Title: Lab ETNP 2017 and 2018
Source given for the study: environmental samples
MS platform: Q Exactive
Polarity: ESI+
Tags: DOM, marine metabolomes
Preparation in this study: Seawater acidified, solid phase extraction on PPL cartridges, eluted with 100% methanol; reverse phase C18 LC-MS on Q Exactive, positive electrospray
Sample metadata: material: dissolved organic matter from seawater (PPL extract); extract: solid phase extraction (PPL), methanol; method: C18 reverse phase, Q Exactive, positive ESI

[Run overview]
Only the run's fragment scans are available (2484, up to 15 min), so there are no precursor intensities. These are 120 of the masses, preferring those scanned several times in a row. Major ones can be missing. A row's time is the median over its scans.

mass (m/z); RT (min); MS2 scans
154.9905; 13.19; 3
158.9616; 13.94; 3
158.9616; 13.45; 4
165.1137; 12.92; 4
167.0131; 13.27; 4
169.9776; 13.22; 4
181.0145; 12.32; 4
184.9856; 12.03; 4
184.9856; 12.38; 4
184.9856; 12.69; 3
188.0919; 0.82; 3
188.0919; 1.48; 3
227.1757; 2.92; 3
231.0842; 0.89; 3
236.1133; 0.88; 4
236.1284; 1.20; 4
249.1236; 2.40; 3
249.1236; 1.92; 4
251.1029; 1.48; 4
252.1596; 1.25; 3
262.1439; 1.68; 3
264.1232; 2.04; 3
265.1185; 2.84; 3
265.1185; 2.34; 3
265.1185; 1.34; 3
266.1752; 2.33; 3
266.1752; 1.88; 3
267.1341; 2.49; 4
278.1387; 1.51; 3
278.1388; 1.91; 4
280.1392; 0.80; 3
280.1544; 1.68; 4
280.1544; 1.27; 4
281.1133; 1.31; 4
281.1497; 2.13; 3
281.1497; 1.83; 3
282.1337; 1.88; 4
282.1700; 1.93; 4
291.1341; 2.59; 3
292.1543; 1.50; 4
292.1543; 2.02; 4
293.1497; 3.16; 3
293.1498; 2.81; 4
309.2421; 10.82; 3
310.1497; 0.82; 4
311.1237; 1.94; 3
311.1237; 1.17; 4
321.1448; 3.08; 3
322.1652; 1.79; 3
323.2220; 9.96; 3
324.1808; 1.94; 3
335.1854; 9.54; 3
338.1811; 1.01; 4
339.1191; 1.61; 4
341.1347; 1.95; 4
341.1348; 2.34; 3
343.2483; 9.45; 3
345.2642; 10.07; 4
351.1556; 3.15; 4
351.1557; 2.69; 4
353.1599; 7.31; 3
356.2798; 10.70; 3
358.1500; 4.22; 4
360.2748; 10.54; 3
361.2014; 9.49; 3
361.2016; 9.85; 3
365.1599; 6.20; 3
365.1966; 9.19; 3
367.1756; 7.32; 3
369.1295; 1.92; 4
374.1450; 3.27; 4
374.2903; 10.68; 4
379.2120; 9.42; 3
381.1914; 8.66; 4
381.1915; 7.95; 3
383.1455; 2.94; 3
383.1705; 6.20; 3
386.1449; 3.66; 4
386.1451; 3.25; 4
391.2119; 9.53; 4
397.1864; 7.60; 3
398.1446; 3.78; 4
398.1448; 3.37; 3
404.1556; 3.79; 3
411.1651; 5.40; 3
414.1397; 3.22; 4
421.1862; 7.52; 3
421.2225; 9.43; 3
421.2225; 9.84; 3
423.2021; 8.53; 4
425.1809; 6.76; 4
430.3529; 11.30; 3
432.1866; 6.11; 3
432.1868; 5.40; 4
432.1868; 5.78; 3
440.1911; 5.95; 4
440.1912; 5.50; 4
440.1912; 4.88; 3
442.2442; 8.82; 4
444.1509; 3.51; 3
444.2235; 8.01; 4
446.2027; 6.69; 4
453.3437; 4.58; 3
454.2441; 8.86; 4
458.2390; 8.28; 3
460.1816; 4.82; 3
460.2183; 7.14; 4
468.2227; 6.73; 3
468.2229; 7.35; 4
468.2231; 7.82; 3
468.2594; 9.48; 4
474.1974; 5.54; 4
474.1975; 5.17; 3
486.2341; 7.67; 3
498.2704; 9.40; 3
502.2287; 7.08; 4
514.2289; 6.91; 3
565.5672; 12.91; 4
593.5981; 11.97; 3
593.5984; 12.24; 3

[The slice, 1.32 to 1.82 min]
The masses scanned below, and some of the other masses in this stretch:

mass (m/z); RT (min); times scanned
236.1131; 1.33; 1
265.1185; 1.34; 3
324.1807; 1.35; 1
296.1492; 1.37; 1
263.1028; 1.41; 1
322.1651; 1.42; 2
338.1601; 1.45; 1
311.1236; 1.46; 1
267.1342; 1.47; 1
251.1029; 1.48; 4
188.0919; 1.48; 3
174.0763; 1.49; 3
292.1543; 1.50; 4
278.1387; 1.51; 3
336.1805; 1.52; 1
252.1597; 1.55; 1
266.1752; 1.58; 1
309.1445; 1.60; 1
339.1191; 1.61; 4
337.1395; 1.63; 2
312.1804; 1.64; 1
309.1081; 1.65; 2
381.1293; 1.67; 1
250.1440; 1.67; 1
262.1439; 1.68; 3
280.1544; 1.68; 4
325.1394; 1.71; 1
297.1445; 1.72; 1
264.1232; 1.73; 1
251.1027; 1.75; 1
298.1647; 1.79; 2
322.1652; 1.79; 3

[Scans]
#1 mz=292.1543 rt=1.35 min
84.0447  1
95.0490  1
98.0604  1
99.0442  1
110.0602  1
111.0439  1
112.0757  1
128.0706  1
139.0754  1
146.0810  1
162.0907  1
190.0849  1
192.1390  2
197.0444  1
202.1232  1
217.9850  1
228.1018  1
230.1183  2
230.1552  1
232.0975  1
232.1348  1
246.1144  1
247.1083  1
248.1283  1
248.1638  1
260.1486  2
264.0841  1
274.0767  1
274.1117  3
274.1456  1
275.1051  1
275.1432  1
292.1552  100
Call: Ion C16H22NO4+, likely [M+H]+ of C16H21NO4; structure open.
Fragment ions:
84.0447: C4H6NO+
95.0490: C6H7O+
98.0604: C5H8NO+
99.0442: C5H7O2+
110.0602: C6H8NO+
111.0439: C6H7O2+
112.0757: C6H10NO+
128.0706: C6H10NO2+
139.0754: C8H11O2+
146.0810: C6H12NO3+
162.0907: C10H12NO+
192.1390: C12H18NO+
202.1232: C13H16NO+ (C3H6O3 lost)
228.1018: C14H14NO2+
230.1183: C14H16NO2+ (C2H6O2 lost)
232.0975: C13H14NO3+ (C3H8O lost)
248.1283: C14H18NO3+ (C2H4O lost)
248.1638: C15H22NO2+ (CO2 lost)
292.1552: C16H22NO4+ (precursor)
Ranked candidates for C16H21NO4 [M+H]+:
Obscurolide A4, COCc1ccc(NC2CC(=O)OC2C=CC(C)O)cc1 13%
4-cyano-4-(3,4-dimethoxyphenyl)-5-methylhexanoic acid, COc1ccc(C(C#N)(CCC(=O)O)C(C)C)cc1OC 4%
OC1(c2cccc(C3OCCO3)c2)CC2COCC(C1)N2 3%
something else 80%

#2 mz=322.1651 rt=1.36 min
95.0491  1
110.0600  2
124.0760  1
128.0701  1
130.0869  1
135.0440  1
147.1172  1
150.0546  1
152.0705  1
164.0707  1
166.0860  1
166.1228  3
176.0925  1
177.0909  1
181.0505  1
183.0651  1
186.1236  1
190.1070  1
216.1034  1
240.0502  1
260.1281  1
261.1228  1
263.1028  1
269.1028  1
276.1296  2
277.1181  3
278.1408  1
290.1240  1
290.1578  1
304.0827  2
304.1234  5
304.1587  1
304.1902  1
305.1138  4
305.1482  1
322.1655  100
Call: Ion formula probably C17H24NO5+. This scan alone may not settle the call.

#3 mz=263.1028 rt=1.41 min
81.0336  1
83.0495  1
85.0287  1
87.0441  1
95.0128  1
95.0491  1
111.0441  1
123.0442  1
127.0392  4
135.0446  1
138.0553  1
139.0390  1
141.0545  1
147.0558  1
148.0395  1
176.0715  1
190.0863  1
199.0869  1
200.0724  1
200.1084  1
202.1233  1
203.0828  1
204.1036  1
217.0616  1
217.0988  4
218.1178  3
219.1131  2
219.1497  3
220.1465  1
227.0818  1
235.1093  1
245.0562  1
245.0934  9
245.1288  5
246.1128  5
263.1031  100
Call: Composition C13H15N2O4+; not identified further.

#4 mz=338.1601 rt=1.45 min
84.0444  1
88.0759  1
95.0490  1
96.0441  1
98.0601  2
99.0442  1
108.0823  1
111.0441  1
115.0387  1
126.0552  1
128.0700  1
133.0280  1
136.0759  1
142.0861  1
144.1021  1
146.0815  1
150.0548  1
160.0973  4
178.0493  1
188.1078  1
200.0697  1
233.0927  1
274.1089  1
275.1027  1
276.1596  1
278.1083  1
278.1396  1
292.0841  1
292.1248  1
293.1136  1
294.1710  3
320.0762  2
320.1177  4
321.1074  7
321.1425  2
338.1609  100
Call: Ion formula probably C17H24NO6+.
Fragment ions:
84.0444: C4H6NO+
88.0759: C4H10NO+
95.0490: C6H7O+
96.0441: C5H6NO+
98.0601: C5H8NO+
99.0442: C5H7O2+
111.0441: C6H7O2+
115.0387: C5H7O3+
126.0552: C6H8NO2+
128.0700: C6H10NO2+
133.0280: C8H5O2+
136.0759: C8H10NO+
142.0861: C7H12NO2+
144.1021: C7H14NO2+
146.0815: C6H12NO3+
150.0548: C8H8NO2+
160.0973: C7H14NO3+
178.0493: C9H8NO3+
188.1078: C12H14NO+
276.1596: C16H22NO3+ (CH2O3 lost)
278.1396: C15H20NO4+ (C2H4O2 lost)
294.1710: C16H24NO4+ (CO2 lost)
338.1609: C17H24NO6+ (precursor)

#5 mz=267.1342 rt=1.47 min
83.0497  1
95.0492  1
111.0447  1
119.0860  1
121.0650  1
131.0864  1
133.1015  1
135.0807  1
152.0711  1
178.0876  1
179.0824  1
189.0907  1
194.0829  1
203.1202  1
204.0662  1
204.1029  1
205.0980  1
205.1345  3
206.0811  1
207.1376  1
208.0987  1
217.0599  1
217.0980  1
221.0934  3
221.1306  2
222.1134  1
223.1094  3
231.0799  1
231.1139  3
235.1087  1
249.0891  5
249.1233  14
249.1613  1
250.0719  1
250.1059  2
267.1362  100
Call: Neutral losses: H2O to 249.1233, 2 H2O to 231.1139, C2H6O to 221.0934. By mass alone: 152.0711 C8H10NO2+, 133.1015 C10H13+, 121.0650 C8H9O+, 119.0860 C9H11+, 111.0447 C6H7O2+, 95.0492 C6H7O+, 83.0497 C5H7O+.

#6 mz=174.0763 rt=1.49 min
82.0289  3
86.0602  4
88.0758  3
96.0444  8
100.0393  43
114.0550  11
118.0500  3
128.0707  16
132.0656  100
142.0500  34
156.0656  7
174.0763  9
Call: Ion C7H12NO4+, likely [M+H]+ of C7H11NO4; structure open.
Fragment ions:
96.0444: C5H6NO+ (C2H6O3 lost)
100.0393: C4H6NO2+ (C3H6O2 lost)
114.0550: C5H8NO2+ (C2H4O2 lost)
128.0707: C6H10NO2+ (CH2O2 lost)
132.0656: C5H10NO3+ (C2H2O lost)
142.0500: C6H8NO3+ (CH4O lost)
156.0656: C7H10NO3+ (H2O lost)
174.0763: C7H12NO4+ (precursor)

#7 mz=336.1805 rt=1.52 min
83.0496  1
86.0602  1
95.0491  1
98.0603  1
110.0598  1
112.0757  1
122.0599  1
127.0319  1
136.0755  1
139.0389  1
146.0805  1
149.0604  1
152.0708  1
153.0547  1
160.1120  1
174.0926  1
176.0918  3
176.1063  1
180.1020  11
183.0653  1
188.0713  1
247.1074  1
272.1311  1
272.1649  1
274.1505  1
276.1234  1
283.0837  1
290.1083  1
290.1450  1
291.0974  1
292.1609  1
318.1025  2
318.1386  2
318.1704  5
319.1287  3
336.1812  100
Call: Ion formula probably C18H26NO5+. This scan alone may not settle the call.
Fragment ions:
83.0496: C5H7O+
86.0602: C4H8NO+
95.0491: C6H7O+
98.0603: C5H8NO+
110.0598: C6H8NO+
112.0757: C6H10NO+
122.0599: C7H8NO+
136.0755: C8H10NO+
139.0389: C7H7O3+
146.0805: C6H12NO3+
149.0604: C9H9O2+
152.0708: C8H10NO2+
153.0547: C8H9O3+
160.1120: C11H14N+
176.0918: C7H14NO4+
176.1063: C11H14NO+
180.1020: C10H14NO2+
183.0653: C9H11O4+
188.0713: C11H10NO2+
272.1649: C17H22NO2+ (CH2O2 + H2O lost)
276.1234: C15H18NO4+ (C3H8O lost)
318.1704: C18H24NO4+ (H2O lost)
336.1812: C18H26NO5+ (precursor)

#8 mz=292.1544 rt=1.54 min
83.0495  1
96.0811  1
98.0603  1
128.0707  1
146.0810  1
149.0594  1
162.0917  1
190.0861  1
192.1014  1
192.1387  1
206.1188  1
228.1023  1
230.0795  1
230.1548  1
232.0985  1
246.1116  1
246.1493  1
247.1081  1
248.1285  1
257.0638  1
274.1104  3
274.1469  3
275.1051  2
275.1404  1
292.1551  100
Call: Composition C16H22NO4+; not identified further.

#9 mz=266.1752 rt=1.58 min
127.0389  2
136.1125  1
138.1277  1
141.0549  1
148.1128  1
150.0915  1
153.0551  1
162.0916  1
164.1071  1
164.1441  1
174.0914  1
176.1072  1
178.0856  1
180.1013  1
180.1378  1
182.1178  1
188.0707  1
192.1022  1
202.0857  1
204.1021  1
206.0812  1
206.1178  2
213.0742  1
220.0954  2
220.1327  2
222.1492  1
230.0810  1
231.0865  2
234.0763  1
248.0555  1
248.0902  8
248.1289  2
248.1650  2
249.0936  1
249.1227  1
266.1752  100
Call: Composition C15H24NO3+; not identified further. This scan alone may not settle the call.

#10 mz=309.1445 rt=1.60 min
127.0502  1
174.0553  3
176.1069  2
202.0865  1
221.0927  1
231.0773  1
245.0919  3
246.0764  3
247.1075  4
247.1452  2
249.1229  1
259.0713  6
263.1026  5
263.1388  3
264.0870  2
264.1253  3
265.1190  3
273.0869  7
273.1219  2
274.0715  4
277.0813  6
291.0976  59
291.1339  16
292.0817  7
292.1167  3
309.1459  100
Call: Composition C15H21N2O5+; not identified further. This scan alone may not settle the call.

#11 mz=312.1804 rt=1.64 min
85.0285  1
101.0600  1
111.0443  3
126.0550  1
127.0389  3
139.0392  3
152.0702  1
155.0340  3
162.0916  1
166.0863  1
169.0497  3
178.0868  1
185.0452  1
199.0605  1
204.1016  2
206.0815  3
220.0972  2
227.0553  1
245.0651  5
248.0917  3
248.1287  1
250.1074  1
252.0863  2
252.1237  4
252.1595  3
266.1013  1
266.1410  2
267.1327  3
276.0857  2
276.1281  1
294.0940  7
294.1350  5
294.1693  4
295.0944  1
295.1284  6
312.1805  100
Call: Ion formula probably C16H26NO5+. This spectrum alone may not be enough to confirm it.
Fragment ions:
85.0285: C4H5O2+
101.0600: C5H9O2+
111.0443: C6H7O2+
127.0389: C6H7O3+
139.0392: C7H7O3+
152.0702: C8H10NO2+
155.0340: C7H7O4+
162.0916: C10H12NO+
166.0863: C9H12NO2+
169.0497: C8H9O4+
178.0868: C10H12NO2+
185.0452: C8H9O5+
199.0605: C9H11O5+
248.1287: C14H18NO3+
250.1074: C13H16NO4+
252.1237: C13H18NO4+ (C3H8O lost)
252.1595: C14H22NO3+ (C2H4O2 lost)
294.1693: C16H24NO4+ (H2O lost)
312.1805: C16H26NO5+ (precursor)

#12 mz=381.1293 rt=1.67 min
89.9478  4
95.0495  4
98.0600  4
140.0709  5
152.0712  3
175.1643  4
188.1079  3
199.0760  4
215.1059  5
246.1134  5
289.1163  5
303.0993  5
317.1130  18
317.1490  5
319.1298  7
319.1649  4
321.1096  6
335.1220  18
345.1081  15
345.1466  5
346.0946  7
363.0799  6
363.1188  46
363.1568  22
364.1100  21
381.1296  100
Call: Composition C17H21N2O8+; not identified further.
Fragment ions:
95.0495: C6H7O+
98.0600: C5H8NO+
140.0709: C7H10NO2+
152.0712: C8H10NO2+
188.1079: C12H14NO+
199.0760: C13H11O2+
215.1059: C14H15O2+
246.1134: C14H16NO3+
317.1130: C16H17N2O5+ (CH2O2 + H2O lost)
319.1298: C16H19N2O5+ (CH2O3 lost)
321.1096: C15H17N2O6+ (C2H4O2 lost)
345.1081: C17H17N2O6+ (2 H2O lost)
363.1188: C17H19N2O7+ (H2O lost)
381.1296: C17H21N2O8+ (precursor)

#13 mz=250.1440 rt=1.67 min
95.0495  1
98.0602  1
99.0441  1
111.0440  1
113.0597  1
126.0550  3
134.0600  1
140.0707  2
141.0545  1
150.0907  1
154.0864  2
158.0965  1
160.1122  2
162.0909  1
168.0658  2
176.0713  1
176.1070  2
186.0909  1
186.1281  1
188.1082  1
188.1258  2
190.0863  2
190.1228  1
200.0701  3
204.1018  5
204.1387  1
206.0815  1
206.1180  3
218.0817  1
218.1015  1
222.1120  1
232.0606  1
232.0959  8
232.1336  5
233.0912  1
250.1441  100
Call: Composition C14H20NO3+; not identified further.
Fragment ions:
95.0495: C6H7O+
98.0602: C5H8NO+
99.0441: C5H7O2+
111.0440: C6H7O2+
113.0597: C6H9O2+
126.0550: C6H8NO2+
134.0600: C8H8NO+
140.0707: C7H10NO2+
141.0545: C7H9O3+
150.0907: C9H12NO+
154.0864: C8H12NO2+ (C6H8O lost)
158.0965: C11H12N+ (C3H8O3 lost)
160.1122: C11H14N+ (C3H6O3 lost)
162.0909: C10H12NO+ (C4H8O2 lost)
168.0658: C8H10NO3+ (C6H10 lost)
176.0713: C10H10NO2+ (C4H10O lost)
176.1070: C11H14NO+ (C3H6O2 lost)
186.0909: C12H12NO+
186.1281: C13H16N+ (CH2O2 + H2O lost)
190.0863: C11H12NO2+ (C3H8O lost)
190.1228: C12H16NO+ (C2H4O2 lost)
204.1018: C12H14NO2+ (C2H6O lost)
204.1387: C13H18NO+ (CH2O2 lost)
206.0815: C11H12NO3+ (C3H8 lost)
206.1180: C12H16NO2+ (C2H4O lost)
222.1120: C12H16NO3+ (C2H4 lost)
232.1336: C14H18NO2+ (H2O lost)
250.1441: C14H20NO3+ (precursor)

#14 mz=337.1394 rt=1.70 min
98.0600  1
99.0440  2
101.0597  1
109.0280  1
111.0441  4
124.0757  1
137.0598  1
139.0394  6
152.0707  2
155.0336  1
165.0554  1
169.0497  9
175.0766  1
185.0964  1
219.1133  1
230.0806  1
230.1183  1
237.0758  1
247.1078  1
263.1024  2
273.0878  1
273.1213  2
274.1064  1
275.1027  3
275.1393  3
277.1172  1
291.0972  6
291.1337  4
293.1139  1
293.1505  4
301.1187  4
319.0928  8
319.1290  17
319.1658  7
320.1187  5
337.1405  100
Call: Ion C16H21N2O6+, likely [M+H]+ of C16H20N2O6; structure open.
Fragment ions:
98.0600: C5H8NO+
99.0440: C5H7O2+
101.0597: C5H9O2+
109.0280: C6H5O2+
111.0441: C6H7O2+
124.0757: C7H10NO+
137.0598: C8H9O2+
139.0394: C7H7O3+
152.0707: C8H10NO2+
155.0336: C7H7O4+
165.0554: C9H9O3+
169.0497: C8H9O4+
185.0964: C13H13O+
219.1133: C12H15N2O2+
230.0806: C13H12NO3+
230.1183: C14H16NO2+
237.0758: C12H13O5+
247.1078: C13H15N2O3+ (C3H6O3 lost)
263.1024: C13H15N2O4+ (C3H6O2 lost)
273.0878: C14H13N2O4+
273.1213: C12H19NO6+•
274.1064: C15H16NO4+ (CH5NO2 lost)
275.1027: C14H15N2O4+ (C2H6O2 lost)
275.1393: C15H19N2O3+ (CH2O3 lost)
277.1172: C14H17N2O4+ (C2H4O2 lost)
291.0972: C14H15N2O5+ (C2H6O lost)
291.1337: C15H19N2O4+ (CH2O2 lost)
293.1139: C14H17N2O5+ (C2H4O lost)
293.1505: C15H21N2O4+ (CO2 lost)
301.1187: C16H17N2O4+ (2 H2O lost)
319.1290: C16H19N2O5+ (H2O lost)
337.1405: C16H21N2O6+ (precursor)

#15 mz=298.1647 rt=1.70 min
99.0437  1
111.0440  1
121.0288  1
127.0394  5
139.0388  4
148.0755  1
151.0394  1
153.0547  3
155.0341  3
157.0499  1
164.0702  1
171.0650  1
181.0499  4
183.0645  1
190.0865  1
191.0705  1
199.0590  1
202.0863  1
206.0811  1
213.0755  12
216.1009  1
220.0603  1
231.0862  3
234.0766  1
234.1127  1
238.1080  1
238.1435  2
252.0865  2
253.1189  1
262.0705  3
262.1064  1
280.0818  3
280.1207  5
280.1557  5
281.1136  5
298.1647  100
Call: Ion formula probably C15H24NO5+.
Fragment ions:
99.0437: C5H7O2+
111.0440: C6H7O2+
121.0288: C7H5O2+
127.0394: C6H7O3+
139.0388: C7H7O3+
148.0755: C9H10NO+
151.0394: C8H7O3+
153.0547: C8H9O3+
155.0341: C7H7O4+
157.0499: C7H9O4+
164.0702: C9H10NO2+
171.0650: C8H11O4+
181.0499: C9H9O4+
183.0645: C9H11O4+
202.0863: C12H12NO2+
213.0755: C10H13O5+ (C5H11N lost)
216.1009: C13H14NO2+
234.1127: C13H16NO3+
238.1080: C12H16NO4+ (C3H8O lost)
238.1435: C13H20NO3+ (C2H4O2 lost)
280.1557: C15H22NO4+ (H2O lost)
298.1647: C15H24NO5+ (precursor)

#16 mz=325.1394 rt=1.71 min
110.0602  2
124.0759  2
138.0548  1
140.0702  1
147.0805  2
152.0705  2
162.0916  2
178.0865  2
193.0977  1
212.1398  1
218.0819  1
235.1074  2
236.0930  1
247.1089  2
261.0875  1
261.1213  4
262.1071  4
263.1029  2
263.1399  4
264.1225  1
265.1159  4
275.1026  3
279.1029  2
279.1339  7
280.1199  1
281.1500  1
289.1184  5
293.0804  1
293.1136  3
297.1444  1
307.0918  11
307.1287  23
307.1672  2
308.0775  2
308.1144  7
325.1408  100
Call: Ion C15H21N2O6+, likely [M+H]+ of C15H20N2O6; structure open.
Fragment ions:
110.0602: C6H8NO+
124.0759: C7H10NO+
138.0548: C7H8NO2+
140.0702: C7H10NO2+
147.0805: C10H11O+
152.0705: C8H10NO2+
162.0916: C10H12NO+
178.0865: C10H12NO2+
193.0977: C10H13N2O2+
218.0819: C12H12NO3+
235.1074: C12H15N2O3+ (C3H6O3 lost)
247.1089: C13H15N2O3+ (C2H6O3 lost)
261.0875: C13H13N2O4+
262.1071: C14H16NO4+ (CH5NO2 lost)
263.1029: C13H15N2O4+ (C2H6O2 lost)
263.1399: C14H19N2O3+ (CH2O3 lost)
264.1225: C14H18NO4+ (CH3NO2 lost)
275.1026: C14H15N2O4+
279.1339: C14H19N2O4+ (CH2O2 lost)
281.1500: C14H21N2O4+ (CO2 lost)
289.1184: C15H17N2O4+ (2 H2O lost)
293.1136: C14H17N2O5+ (CH4O lost)
297.1444: C14H21N2O5+ (CO lost)
307.1287: C15H19N2O5+ (H2O lost)
308.1144: C15H18NO6+ (NH3 lost)
325.1408: C15H21N2O6+ (precursor)

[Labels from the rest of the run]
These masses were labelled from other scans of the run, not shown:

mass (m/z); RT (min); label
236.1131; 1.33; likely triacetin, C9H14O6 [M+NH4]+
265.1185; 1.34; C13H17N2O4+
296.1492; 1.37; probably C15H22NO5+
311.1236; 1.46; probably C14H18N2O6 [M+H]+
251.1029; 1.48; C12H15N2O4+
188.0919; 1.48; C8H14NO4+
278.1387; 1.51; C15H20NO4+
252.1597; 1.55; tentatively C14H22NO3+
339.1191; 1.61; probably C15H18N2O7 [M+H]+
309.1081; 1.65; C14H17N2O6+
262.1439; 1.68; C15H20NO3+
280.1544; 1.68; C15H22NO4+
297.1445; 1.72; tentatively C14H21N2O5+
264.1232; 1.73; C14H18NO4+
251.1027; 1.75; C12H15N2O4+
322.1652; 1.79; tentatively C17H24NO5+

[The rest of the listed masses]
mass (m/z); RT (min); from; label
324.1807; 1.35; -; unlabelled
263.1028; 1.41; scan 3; probably C13H15N2O4+
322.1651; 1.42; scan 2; tentatively C17H24NO5+
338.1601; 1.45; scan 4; tentatively C17H24NO6+
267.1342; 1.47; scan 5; unlabelled
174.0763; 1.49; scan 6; probably C7H11NO4 [M+H]+
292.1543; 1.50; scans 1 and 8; probably C16H21NO4 [M+H]+
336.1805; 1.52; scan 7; tentatively C18H26NO5+
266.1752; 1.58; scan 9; probably C15H24NO3+
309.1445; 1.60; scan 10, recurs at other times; probably C15H21N2O5+ (perhaps background, or a peak's tail)
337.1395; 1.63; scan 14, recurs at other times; probably C16H20N2O6 [M+H]+ (perhaps background, or a peak's tail)
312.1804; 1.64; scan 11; tentatively C16H26NO5+
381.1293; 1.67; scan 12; C17H21N2O8+
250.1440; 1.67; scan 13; C14H20NO3+
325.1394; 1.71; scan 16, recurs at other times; probably C15H20N2O6 [M+H]+ (perhaps background, or a peak's tail)
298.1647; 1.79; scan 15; tentatively C15H24NO5+